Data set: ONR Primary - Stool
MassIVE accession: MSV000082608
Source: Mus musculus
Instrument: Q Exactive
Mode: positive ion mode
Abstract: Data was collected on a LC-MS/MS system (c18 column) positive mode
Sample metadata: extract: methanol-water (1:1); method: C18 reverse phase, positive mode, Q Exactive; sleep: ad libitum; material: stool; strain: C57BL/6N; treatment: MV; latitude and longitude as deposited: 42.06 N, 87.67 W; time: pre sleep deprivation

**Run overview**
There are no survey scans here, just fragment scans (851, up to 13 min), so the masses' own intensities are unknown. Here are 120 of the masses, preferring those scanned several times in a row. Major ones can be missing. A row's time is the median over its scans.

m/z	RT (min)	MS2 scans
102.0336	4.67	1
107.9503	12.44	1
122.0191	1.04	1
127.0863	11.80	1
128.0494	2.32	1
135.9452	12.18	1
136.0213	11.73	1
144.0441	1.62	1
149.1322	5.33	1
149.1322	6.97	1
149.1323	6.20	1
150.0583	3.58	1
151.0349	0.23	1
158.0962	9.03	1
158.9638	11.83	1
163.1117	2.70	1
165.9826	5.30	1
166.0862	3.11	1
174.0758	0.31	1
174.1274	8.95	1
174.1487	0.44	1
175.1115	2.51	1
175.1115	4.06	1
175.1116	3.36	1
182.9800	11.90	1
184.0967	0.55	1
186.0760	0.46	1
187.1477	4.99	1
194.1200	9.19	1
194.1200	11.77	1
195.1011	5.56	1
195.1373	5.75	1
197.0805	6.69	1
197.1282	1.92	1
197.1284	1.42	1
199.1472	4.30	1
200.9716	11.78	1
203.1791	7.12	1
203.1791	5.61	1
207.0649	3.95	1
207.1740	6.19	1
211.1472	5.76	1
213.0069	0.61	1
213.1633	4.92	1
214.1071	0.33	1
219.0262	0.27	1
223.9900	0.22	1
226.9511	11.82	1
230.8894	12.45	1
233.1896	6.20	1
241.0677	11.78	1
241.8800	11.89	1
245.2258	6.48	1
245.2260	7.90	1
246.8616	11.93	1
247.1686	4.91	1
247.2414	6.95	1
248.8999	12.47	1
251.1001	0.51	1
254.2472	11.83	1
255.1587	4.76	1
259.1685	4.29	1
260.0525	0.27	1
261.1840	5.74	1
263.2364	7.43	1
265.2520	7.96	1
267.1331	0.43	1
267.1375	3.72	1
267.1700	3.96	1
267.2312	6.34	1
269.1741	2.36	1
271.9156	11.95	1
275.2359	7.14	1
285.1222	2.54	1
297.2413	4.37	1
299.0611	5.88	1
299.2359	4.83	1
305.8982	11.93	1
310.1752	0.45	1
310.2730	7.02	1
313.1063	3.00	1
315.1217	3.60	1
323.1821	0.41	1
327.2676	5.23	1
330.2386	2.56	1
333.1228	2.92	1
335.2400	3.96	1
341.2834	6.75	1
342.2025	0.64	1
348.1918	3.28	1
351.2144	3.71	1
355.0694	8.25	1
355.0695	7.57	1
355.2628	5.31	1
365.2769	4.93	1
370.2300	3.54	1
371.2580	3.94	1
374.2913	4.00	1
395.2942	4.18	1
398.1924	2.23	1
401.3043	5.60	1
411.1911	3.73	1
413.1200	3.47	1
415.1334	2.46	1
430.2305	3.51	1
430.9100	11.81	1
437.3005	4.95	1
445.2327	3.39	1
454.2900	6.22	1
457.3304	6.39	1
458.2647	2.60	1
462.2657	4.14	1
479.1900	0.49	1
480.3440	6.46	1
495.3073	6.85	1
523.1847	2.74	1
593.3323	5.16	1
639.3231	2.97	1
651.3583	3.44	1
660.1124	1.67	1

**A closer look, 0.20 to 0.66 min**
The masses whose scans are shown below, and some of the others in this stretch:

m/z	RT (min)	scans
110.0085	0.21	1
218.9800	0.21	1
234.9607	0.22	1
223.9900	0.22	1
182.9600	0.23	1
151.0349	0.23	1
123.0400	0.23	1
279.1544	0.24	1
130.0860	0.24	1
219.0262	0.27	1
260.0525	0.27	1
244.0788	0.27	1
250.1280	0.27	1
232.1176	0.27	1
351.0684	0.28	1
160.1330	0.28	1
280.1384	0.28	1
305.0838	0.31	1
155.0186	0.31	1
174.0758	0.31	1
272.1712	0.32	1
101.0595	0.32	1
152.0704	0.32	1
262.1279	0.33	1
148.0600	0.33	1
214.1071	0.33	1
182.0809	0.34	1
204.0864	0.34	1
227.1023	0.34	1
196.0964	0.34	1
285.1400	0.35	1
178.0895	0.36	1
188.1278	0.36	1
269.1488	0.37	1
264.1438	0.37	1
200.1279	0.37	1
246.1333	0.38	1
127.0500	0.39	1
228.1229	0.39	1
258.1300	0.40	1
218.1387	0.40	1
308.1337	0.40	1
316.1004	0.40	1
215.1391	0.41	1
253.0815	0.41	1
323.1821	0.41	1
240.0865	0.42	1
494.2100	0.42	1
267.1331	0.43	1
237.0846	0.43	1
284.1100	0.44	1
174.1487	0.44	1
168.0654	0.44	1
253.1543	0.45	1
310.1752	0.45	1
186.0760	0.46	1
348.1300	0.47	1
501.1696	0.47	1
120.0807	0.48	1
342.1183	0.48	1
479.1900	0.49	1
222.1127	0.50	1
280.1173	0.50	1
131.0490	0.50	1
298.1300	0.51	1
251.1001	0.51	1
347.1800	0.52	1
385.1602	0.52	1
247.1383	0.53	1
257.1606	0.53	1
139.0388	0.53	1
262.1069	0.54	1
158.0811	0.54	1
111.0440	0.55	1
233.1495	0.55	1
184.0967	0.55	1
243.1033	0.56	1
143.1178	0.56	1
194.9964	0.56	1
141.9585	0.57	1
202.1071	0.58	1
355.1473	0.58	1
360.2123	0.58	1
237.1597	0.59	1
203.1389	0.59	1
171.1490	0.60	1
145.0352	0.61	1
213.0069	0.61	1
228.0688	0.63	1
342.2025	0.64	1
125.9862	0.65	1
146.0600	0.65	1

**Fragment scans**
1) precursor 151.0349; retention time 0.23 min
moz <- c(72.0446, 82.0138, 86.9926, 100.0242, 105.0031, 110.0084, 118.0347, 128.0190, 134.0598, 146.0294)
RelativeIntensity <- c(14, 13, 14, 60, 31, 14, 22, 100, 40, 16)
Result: Reads as magnesium adduct ion (MgC5H7N2O2+).

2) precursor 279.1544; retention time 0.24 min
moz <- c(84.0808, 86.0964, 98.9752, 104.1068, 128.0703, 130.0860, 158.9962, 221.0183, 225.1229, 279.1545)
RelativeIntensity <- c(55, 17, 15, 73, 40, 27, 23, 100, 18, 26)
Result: Mass differences fit 3 H2O to 225.1229. Peaks explained: 225.1229 C11H17N2O3+, 130.0860 C6H12NO2+, 128.0703 C6H10NO2+, 104.1068 C5H14NO+, 86.0964 C5H12N+, 84.0808 C5H10N+. C11H23N2O6+; most likely C11H22N2O6 as [M+H]+. No structure assigned. Likely class: Carboxylic acids and derivatives.
Candidates for C11H22N2O6 [M+H]+, with the chance of each:
- NC(CCCCNCC(=O)C(O)C(O)CO)C(=O)O 0.40
- NC(CCCCNCC1(O)OCC(O)C1O)C(=O)O 0.23
- none of these 0.37

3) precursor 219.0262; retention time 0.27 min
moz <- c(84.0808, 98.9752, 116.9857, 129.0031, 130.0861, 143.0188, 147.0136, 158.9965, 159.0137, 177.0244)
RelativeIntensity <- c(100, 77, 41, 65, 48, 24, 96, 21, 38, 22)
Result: No formula scored well. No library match.

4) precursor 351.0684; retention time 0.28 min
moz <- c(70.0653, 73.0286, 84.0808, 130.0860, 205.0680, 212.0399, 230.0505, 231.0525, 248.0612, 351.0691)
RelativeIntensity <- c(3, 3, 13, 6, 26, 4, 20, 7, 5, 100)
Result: Low-mass fragments fit 130.0860 C6H12NO2+, 84.0808 C5H10N+, 73.0286 C3H5O2+, 70.0653 C4H8N+. Possible markers: 84.0808 (lysine or pipecolate immonium). No formula scored well. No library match.

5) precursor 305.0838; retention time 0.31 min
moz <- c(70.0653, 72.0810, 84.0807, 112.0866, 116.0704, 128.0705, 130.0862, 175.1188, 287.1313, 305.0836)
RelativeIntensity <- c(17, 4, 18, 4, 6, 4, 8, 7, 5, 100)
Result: Low-mass fragments fit 130.0862 C6H12NO2+, 116.0704 C5H10NO2+, 84.0807 C5H10N+, 72.0810 C4H10N+, 70.0653 C4H8N+. Possible markers: 84.0807 (lysine or pipecolate immonium), 70.0653 (proline immonium). No formula scored well. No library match.

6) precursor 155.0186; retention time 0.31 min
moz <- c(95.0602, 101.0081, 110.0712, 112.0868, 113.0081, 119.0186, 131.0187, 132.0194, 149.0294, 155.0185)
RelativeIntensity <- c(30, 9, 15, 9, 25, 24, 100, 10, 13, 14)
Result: Mass differences fit C2H2O to 113.0081. No formula scored well. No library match.

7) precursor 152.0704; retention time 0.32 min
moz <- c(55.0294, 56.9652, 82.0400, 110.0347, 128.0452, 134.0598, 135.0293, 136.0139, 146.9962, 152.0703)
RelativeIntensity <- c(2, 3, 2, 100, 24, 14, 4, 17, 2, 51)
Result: Mass differences fit H2O to 134.0598. Ion formula probably C8H10NO2+.

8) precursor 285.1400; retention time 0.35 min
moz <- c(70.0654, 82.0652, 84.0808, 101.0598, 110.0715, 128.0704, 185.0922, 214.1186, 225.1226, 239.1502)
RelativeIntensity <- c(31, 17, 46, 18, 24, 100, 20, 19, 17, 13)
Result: Low-mass fragments fit 128.0704 C6H10NO2+, 84.0808 C5H10N+, 82.0652 C5H8N+, 70.0654 C4H8N+. Possible markers: 84.0808 (lysine or pipecolate immonium), 70.0654 (proline immonium). No formula scored well. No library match.

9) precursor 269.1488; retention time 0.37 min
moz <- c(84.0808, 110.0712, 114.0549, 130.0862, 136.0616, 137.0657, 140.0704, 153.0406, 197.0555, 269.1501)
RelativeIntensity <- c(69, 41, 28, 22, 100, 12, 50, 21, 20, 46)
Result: Ion formula probably C13H21N2O4+. Another ion of the same compound would help confirm this.

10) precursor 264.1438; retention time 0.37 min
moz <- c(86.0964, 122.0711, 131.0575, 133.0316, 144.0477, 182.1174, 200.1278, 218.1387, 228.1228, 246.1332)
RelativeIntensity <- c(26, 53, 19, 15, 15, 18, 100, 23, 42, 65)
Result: Assigned ions: 246.1332 C11H20NO5+, 228.1228 C11H18NO4+, 200.1278 C10H18NO3+. C11H22NO6+; most likely C11H21NO6 as [M+H]+. No structure assigned. Likely class: Carboxylic acids and derivatives.
Candidates for C11H21NO6 [M+H]+, with the chance of each:
- CC(C)CC(NCC(=O)C(O)C(O)CO)C(=O)O 0.19
- CC(C)CC(NCC1(O)OCC(O)C1O)C(=O)O (in silico) 0.06
- none of these 0.75

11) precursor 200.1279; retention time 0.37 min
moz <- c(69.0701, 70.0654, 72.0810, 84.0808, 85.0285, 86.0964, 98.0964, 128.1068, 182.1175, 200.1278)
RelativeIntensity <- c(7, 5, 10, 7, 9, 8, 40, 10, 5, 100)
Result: The ion is C10H18NO3+.

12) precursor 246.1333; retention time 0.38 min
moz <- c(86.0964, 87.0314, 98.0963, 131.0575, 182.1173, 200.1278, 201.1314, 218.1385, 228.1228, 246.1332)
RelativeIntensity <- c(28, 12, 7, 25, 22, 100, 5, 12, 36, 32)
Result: Elutes with scan 10, and the two masses fit one molecule, C11H21NO6, as [M+H]+ there and [M+H-H2O]+ here. That would make the ion C11H20NO5+.

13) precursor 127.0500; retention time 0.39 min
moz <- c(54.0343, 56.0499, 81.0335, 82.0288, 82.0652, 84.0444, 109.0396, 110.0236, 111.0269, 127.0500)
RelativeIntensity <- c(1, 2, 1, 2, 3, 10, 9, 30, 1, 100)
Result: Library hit: Thymine; C5H6N2O2; [M+H]+; Cc1cnc(O)nc1O. No standard was run, so an isomer is possible.

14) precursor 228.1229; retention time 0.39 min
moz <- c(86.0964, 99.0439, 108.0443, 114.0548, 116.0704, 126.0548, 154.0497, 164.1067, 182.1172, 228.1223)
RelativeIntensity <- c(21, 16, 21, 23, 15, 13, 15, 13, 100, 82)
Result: Appears at about the same time as scan 10, and together they fit one molecule, C11H21NO6, as [M+H]+ there and [M+H-2H2O]+ here. So this ion is probably C11H18NO4+.

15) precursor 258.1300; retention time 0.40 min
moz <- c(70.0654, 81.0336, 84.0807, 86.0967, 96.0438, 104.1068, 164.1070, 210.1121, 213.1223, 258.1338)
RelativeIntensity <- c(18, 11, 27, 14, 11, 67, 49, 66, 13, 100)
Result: Low-mass fragments fit 104.1068 C5H14NO+, 86.0967 C5H12N+, 84.0807 C5H10N+, 70.0654 C4H8N+. Possible markers: 104.1068 (choline), 84.0807 (lysine or pipecolate immonium), 70.0654 (proline immonium). No formula scored well. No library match.

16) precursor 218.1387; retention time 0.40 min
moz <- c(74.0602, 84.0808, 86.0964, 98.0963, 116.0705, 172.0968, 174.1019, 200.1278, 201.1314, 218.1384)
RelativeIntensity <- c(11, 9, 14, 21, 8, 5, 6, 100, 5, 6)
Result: The ion is C10H20NO4+.

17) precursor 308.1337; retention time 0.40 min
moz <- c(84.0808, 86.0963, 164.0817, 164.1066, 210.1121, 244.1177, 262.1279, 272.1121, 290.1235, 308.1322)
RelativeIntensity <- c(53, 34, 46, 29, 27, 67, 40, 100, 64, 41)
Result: C12H22NO8+; most likely C12H21NO8 as [M+H]+. No structure assigned.

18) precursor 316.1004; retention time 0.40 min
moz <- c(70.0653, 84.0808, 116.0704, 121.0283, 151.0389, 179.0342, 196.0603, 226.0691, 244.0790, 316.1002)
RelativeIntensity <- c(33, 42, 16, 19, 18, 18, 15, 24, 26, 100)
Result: Tentatively N-Acetylmuramic Acid, CC(=O)NC1C(O)OC(CO)C(O)C1OC(C)C(=O)O or a related isomer (C11H19NO8, [M+Na]+).
Candidates for C11H19NO8 [M+Na]+, with the chance of each:
- N-Acetylmuramic Acid, CC(=O)NC1C(O)OC(CO)C(O)C1OC(C)C(=O)O 0.51
- none of these 0.49

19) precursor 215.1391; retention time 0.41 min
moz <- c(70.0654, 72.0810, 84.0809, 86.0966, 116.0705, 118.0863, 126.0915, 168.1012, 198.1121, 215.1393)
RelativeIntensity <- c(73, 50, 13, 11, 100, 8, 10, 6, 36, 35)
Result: C10H19N2O3+; most likely C10H18N2O3 as [M+H]+. No structure assigned. Likely class: Carboxylic acids and derivatives.
Candidates for C10H18N2O3 [M+H]+, with the chance of each:
- 1-(5-aminopentanoyl)pyrrolidine-2-carboxylic acid, NCCCCC(=O)N1CCCC1C(=O)O (in silico) 0.19
- none of these 0.81

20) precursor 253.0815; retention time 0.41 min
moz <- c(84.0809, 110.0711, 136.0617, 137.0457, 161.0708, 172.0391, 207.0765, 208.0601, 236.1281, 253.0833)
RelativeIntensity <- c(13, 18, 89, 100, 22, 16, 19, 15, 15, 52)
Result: Mass differences fit CH3NO to 208.0601, CH2O2 to 207.0765. Low-mass fragments fit 137.0457 C5H5N4O+, 136.0617 C5H6N5+, 110.0711 C5H8N3+, 84.0809 C5H10N+. Possible markers: 136.0617 (protonated adenine), 110.0711 (histidine immonium). No formula scored well. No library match.

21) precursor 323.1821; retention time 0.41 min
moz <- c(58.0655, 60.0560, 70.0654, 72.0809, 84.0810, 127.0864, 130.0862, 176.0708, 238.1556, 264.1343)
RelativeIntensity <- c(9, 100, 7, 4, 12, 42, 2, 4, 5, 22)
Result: Fragment formulas: 264.1343 C13H18N3O3+, 127.0864 C6H11N2O+, 84.0810 C5H10N+. Ion formula probably C14H23N6O3+.

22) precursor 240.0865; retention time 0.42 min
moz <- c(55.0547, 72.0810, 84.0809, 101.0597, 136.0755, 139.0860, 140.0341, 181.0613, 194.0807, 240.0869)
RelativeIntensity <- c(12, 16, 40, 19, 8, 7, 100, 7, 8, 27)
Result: C11H14NO5+; most likely C11H13NO5 as [M+H]+. No structure assigned.

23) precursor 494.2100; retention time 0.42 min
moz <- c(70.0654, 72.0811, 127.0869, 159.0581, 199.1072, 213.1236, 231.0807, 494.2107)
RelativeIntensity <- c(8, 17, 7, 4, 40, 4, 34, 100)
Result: Low-mass fragments fit 127.0869 C6H11N2O+, 72.0811 C4H10N+, 70.0654 C4H8N+. Possible markers: 70.0654 (proline immonium). Candidate ion formulas, none certain: C27H32N3O4S+, score 0.49. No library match.

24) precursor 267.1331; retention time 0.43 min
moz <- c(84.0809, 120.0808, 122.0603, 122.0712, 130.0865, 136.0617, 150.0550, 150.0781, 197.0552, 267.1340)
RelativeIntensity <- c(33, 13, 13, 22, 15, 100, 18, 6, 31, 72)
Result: C13H19N2O4+; most likely C13H18N2O4 as [M+H]+. No structure assigned. A better scan would help confirm this.

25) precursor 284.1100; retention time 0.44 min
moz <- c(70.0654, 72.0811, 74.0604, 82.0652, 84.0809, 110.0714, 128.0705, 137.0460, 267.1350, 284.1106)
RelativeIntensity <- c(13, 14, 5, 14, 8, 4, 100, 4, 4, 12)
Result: The ion is C11H19NNaO6+. Another ion of the same compound would help confirm this.

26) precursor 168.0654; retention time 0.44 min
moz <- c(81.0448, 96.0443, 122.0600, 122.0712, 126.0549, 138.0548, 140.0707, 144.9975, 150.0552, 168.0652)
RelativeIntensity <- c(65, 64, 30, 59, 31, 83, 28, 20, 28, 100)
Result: Assigned product ions: 138.0548 C7H8NO2+, 96.0443 C5H6NO+. The ion is C8H10NO3+.

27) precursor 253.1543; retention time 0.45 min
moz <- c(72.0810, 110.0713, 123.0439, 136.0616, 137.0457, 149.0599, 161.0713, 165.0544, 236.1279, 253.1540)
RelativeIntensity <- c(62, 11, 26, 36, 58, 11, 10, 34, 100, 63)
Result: C13H21N2O3+; most likely C13H20N2O3 as [M+H]+. No structure assigned.
Candidates for C13H20N2O3 [M+H]+, with the chance of each:
- N-(4-aminobutyl)-3-(3,4-dihydroxyphenyl)propanimidic acid, NCCCCNC(=O)CCc1ccc(O)c(O)c1 0.49
- NCCCCNC(Cc1ccc(O)cc1)C(=O)O 0.05
- none of these 0.46

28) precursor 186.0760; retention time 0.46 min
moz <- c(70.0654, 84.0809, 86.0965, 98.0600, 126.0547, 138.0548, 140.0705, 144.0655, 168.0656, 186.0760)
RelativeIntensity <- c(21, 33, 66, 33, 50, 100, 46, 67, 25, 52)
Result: The ion is C8H12NO4+.

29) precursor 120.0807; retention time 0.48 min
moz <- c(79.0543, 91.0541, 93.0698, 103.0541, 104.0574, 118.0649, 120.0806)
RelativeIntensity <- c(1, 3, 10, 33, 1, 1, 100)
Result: The ion is C8H10N+.

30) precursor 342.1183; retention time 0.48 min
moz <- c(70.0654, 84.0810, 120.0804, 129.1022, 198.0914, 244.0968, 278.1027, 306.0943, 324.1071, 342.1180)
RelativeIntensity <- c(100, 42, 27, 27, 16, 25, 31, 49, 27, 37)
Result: C15H20NO8+; most likely C15H19NO8 as [M+H]+. No structure assigned.
Candidates for C15H19NO8 [M+H]+, with the chance of each:
- O=C(O)C(Cc1ccccc1)NC(=O)C1OC(O)C(O)C(O)C1O (in silico) 0.15
- O=CC(O)C(O)C(O)C(O)C(=O)NC(Cc1ccccc1)C(=O)O (in silico) 0.03
- none of these 0.82

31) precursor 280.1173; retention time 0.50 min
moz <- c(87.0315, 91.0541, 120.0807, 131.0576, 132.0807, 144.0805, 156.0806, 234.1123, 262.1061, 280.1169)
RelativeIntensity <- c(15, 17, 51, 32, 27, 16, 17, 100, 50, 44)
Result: Peaks explained: 262.1061 C14H16NO4+, 234.1123 C13H16NO3+, 132.0807 C9H10N+, 120.0807 C8H10N+. The ion is C14H18NO5+. Likely class: Carboxylic acids and derivatives.

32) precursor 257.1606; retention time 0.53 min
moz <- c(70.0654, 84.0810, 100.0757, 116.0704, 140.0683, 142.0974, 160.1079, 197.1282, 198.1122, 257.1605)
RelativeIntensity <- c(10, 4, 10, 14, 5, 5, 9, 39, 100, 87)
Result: Fragments: 198.1122 C10H16NO3+, 197.1282 C10H17N2O2+. C11H21N4O3+; most likely C11H20N4O3 as [M+H]+. No structure assigned. Likely class: Carboxylic acids and derivatives.
Candidates for C11H20N4O3 [M+H]+, with the chance of each:
- N=C(N)NCCCCC(=O)N1CCCC1C(=O)O (in silico) 0.20
- none of these 0.80

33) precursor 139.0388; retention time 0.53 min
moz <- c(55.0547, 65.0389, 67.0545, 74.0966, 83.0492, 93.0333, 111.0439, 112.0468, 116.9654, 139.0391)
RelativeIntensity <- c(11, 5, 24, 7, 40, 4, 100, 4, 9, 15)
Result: The ion is C7H7O3+.

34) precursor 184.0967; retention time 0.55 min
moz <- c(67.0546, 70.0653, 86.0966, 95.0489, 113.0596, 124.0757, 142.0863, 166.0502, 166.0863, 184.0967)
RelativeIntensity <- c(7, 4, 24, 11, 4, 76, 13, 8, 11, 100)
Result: The ion is C9H14NO3+.

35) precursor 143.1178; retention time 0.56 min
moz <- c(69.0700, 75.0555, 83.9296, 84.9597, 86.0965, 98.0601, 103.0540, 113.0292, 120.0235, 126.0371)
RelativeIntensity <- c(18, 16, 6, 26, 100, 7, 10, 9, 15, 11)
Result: C7H15N2O+; most likely C7H14N2O as [M+H]+. No structure assigned. Likely class: Carboxylic acids and derivatives.

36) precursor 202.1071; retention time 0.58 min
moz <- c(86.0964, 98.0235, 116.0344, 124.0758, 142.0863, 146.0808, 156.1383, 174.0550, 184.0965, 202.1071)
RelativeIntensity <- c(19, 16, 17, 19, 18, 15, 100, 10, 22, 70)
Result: Mass differences fit H2O to 184.0965, C2H4O2 to 142.0863. Assigned ions: 184.0965 C9H14NO3+, 142.0863 C7H12NO2+, 124.0758 C7H10NO+, 86.0964 C5H12N+. Likely pantothenic acid, CC(C)(CO)C(O)C(=O)NCCC(=O)O (C9H17NO5, [M+H-H2O]+). Likely class: Organooxygen compounds.
Candidates for C9H17NO5 [M+H-H2O]+, with the chance of each:
- pantothenic acid, CC(C)(CO)C(O)C(=O)NCCC(=O)O 0.83
- none of these 0.17

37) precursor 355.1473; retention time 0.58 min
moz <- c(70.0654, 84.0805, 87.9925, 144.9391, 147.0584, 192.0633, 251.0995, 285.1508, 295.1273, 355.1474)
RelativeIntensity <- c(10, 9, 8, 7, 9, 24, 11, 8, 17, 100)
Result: Mass differences fit C2H4O2 to 295.1273. Ion formula probably C14H24N2NaO7+. Another ion of the same compound would help confirm this.

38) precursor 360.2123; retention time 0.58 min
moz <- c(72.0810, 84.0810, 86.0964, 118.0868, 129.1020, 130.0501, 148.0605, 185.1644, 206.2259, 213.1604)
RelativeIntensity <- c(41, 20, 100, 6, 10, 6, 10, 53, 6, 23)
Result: C16H30N3O6+; most likely C16H29N3O6 as [M+H]+. No structure assigned. Likely class: Polypeptides.
Candidates for C16H29N3O6 [M+H]+, with the chance of each:
- Ile-Val-Glu, CCC(C)C(N)C(=O)NC(C(=O)NC(CCC(=O)O)C(=O)O)C(C)C 0.48
- Leu-Val-Glu, CC(C)CC(N)C(=O)NC(C(=O)NC(CCC(=O)O)C(=O)O)C(C)C 0.06
- Val-Ile-Glu, CCC(C)C(NC(=O)C(N)C(C)C)C(=O)NC(CCC(=O)O)C(=O)O 0.04
- none of these 0.42

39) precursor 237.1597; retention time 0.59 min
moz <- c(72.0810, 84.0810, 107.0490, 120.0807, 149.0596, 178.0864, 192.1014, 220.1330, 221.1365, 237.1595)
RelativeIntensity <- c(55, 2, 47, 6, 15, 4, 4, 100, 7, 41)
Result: Mass differences fit NH3 to 220.1330. Tentatively N-(4-aminobutyl)-3-(4-hydroxyphenyl)propanimidic acid, NCCCCNC(=O)CCc1ccc(O)cc1 (C13H20N2O2, [M+H]+).
Candidates for C13H20N2O2 [M+H]+, with the chance of each:
- N-(4-aminobutyl)-3-(4-hydroxyphenyl)propanimidic acid, NCCCCNC(=O)CCc1ccc(O)cc1 0.63
- N-(4-aminobutyl)-3-(2-hydroxyphenyl)propanamide, NCCCCNC(=O)CCc1ccccc1O 0.04
- none of these 0.33

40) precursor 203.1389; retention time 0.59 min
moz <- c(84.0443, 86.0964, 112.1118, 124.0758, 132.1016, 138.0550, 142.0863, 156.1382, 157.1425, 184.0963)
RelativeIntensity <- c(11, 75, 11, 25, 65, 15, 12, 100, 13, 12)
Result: Fragment formulas: 132.1016 C6H14NO2+, 124.0758 C7H10NO+, 86.0964 C5H12N+. C9H19N2O3+; most likely C9H18N2O3 as [M+H]+. No structure assigned. Likely class: Carboxylic acids and derivatives.
Candidates for C9H18N2O3 [M+H]+, with the chance of each:
- Ala-Leu, CC(C)CC(NC(=O)C(C)N)C(=O)O 0.06
- 2-(3-aminopropanoylamino)-3-methylpentanoic acid, CCC(C)C(NC(=O)CCN)C(=O)O 0.05
- Ala-Ile, CCC(C)C(NC(=O)C(C)N)C(=O)O 0.04
- none of these 0.85

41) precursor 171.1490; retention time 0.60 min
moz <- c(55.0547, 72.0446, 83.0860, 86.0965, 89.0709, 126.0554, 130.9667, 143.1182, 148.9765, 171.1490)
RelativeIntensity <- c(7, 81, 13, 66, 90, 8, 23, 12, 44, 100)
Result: C9H19N2O+; most likely C9H18N2O as [M+H]+. No structure assigned.

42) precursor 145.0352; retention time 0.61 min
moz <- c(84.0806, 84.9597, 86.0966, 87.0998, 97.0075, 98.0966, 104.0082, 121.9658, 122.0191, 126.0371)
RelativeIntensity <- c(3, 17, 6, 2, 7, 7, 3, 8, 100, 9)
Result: No formula scored well. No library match.

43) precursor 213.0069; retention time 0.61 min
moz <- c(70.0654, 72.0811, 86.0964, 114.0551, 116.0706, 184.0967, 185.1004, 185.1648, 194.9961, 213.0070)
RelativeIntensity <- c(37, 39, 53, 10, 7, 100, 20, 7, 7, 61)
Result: No formula scored well. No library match.

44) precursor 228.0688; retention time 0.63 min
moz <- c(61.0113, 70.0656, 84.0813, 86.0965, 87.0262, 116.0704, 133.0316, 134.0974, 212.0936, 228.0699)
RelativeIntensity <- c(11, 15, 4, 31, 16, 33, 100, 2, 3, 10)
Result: Ion formula probably C10H14NO3S+. A better scan would help confirm this.
Candidates for C10H14NO3S [M]+, with the chance of each:
- CSCCC(C(=O)O)[n+]1cccc(O)c1 (in silico) 0.15
- none of these 0.85

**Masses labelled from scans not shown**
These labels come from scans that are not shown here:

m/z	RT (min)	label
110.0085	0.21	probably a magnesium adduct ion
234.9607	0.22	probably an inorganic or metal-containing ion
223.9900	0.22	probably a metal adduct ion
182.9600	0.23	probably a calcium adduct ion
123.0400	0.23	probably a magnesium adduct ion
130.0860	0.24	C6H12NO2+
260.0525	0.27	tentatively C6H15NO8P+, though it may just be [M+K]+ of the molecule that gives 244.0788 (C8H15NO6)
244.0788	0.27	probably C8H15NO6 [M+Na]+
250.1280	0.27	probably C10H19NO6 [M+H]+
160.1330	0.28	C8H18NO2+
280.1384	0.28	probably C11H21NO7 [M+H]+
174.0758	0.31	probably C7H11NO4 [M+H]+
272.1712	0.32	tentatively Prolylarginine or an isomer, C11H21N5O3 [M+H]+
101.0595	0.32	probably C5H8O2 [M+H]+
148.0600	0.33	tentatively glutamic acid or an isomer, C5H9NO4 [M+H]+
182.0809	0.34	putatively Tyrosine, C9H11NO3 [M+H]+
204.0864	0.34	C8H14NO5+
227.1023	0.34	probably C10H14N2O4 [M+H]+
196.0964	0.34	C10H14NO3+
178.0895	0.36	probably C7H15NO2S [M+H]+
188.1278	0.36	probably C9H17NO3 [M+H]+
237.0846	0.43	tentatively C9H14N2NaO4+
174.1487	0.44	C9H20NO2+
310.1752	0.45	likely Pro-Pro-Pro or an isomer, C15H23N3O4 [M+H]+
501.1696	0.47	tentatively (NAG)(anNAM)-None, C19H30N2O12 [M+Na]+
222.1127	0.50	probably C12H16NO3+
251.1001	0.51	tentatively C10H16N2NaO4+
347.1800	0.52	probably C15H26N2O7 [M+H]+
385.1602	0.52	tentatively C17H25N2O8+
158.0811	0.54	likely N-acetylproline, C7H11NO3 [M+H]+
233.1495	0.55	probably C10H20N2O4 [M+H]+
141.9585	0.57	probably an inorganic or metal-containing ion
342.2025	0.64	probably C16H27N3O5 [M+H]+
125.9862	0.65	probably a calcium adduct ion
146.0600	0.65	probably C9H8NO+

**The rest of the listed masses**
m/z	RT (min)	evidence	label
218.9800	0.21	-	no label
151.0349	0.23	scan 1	probably a magnesium adduct ion
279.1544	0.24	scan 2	probably C11H22N2O6 [M+H]+
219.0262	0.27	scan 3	no label
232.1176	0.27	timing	probably [M+H-H2O]+ of the molecule that gives 250.1280 (C10H19NO6)
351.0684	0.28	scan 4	no label
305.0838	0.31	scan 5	no label
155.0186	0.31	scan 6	no label
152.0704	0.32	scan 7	tentatively C8H10NO2+
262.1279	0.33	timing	probably [M+H-H2O]+ of the molecule that gives 280.1384 (C11H21NO7)
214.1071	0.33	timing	probably [M+H-2H2O]+ of the molecule that gives 250.1280 (C10H19NO6)
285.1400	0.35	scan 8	no label
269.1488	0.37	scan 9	tentatively C13H21N2O4+
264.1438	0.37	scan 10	probably C11H21NO6 [M+H]+
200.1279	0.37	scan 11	C10H18NO3+
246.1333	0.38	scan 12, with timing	probably [M+H-H2O]+ of the molecule that gives 264.1438 (C11H21NO6)
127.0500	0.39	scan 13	putatively Thymine, C5H6N2O2 [M+H]+
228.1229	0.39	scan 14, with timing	probably [M+H-2H2O]+ of the molecule that gives 264.1438 (C11H21NO6)
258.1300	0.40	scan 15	no label
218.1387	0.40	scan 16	C10H20NO4+
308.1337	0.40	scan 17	probably C12H21NO8 [M+H]+
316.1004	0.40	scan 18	tentatively N-Acetylmuramic Acid or an isomer, C11H19NO8 [M+Na]+
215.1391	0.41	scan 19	probably C10H18N2O3 [M+H]+
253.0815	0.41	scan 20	no label
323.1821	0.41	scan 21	tentatively C14H23N6O3+
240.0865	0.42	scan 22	probably C11H13NO5 [M+H]+
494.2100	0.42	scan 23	no label
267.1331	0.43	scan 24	probably C13H18N2O4 [M+H]+
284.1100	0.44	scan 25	probably C11H19NNaO6+
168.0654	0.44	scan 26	C8H10NO3+
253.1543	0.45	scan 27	probably C13H20N2O3 [M+H]+
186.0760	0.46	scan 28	C8H12NO4+
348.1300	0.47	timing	probably [M+K]+ of the molecule that gives 310.1752 (likely Pro-Pro-Pro or an isomer)
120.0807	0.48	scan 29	C8H10N+
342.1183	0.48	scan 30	probably C15H19NO8 [M+H]+
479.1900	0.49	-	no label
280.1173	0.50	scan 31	C14H18NO5+
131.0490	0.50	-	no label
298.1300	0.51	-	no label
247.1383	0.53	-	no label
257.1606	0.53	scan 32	probably C11H20N4O3 [M+H]+
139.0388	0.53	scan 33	C7H7O3+
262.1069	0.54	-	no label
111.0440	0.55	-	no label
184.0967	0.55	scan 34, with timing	probably [M+H-2H2O]+ of the molecule that gives 202.1071 (likely pantothenic acid)
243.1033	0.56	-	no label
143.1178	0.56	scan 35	probably C7H14N2O [M+H]+
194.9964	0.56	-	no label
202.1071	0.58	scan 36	likely pantothenic acid, C9H17NO5 [M+H-H2O]+
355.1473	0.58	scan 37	tentatively C14H24N2NaO7+
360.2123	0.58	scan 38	probably C16H29N3O6 [M+H]+
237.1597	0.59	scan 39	tentatively N-(4-aminobutyl)-3-(4-hydroxyphenyl)propanimidic acid, C13H20N2O2 [M+H]+
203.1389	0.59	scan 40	probably C9H18N2O3 [M+H]+
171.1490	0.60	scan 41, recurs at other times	probably C9H18N2O [M+H]+ (perhaps background, or a peak's tail)
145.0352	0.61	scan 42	no label
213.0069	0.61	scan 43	no label
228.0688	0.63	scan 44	tentatively C10H14NO3S+

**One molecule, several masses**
- At 0.27 min, 3 masses probably come from one molecule, C10H19NO6: 250.1280 [M+H]+, 232.1176 [M+H-H2O]+ and 214.1071 [M+H-2H2O]+.
- At 0.28 min, 2 masses probably come from one molecule, C11H21NO7: 280.1384 [M+H]+ and 262.1279 [M+H-H2O]+.
- At 0.37 min, 3 masses probably come from one molecule, C11H21NO6: 264.1438 [M+H]+, 246.1333 [M+H-H2O]+ and 228.1229 [M+H-2H2O]+.
- At 0.45 min, 2 masses probably come from one molecule, likely Pro-Pro-Pro or an isomer (C15H23N3O4): 310.1752 [M+H]+ and 348.1300 [M+K]+.
- At 0.58 min, 2 masses probably come from one molecule, likely pantothenic acid (C9H17NO5): 202.1071 [M+H-H2O]+ and 184.0967 [M+H-2H2O]+.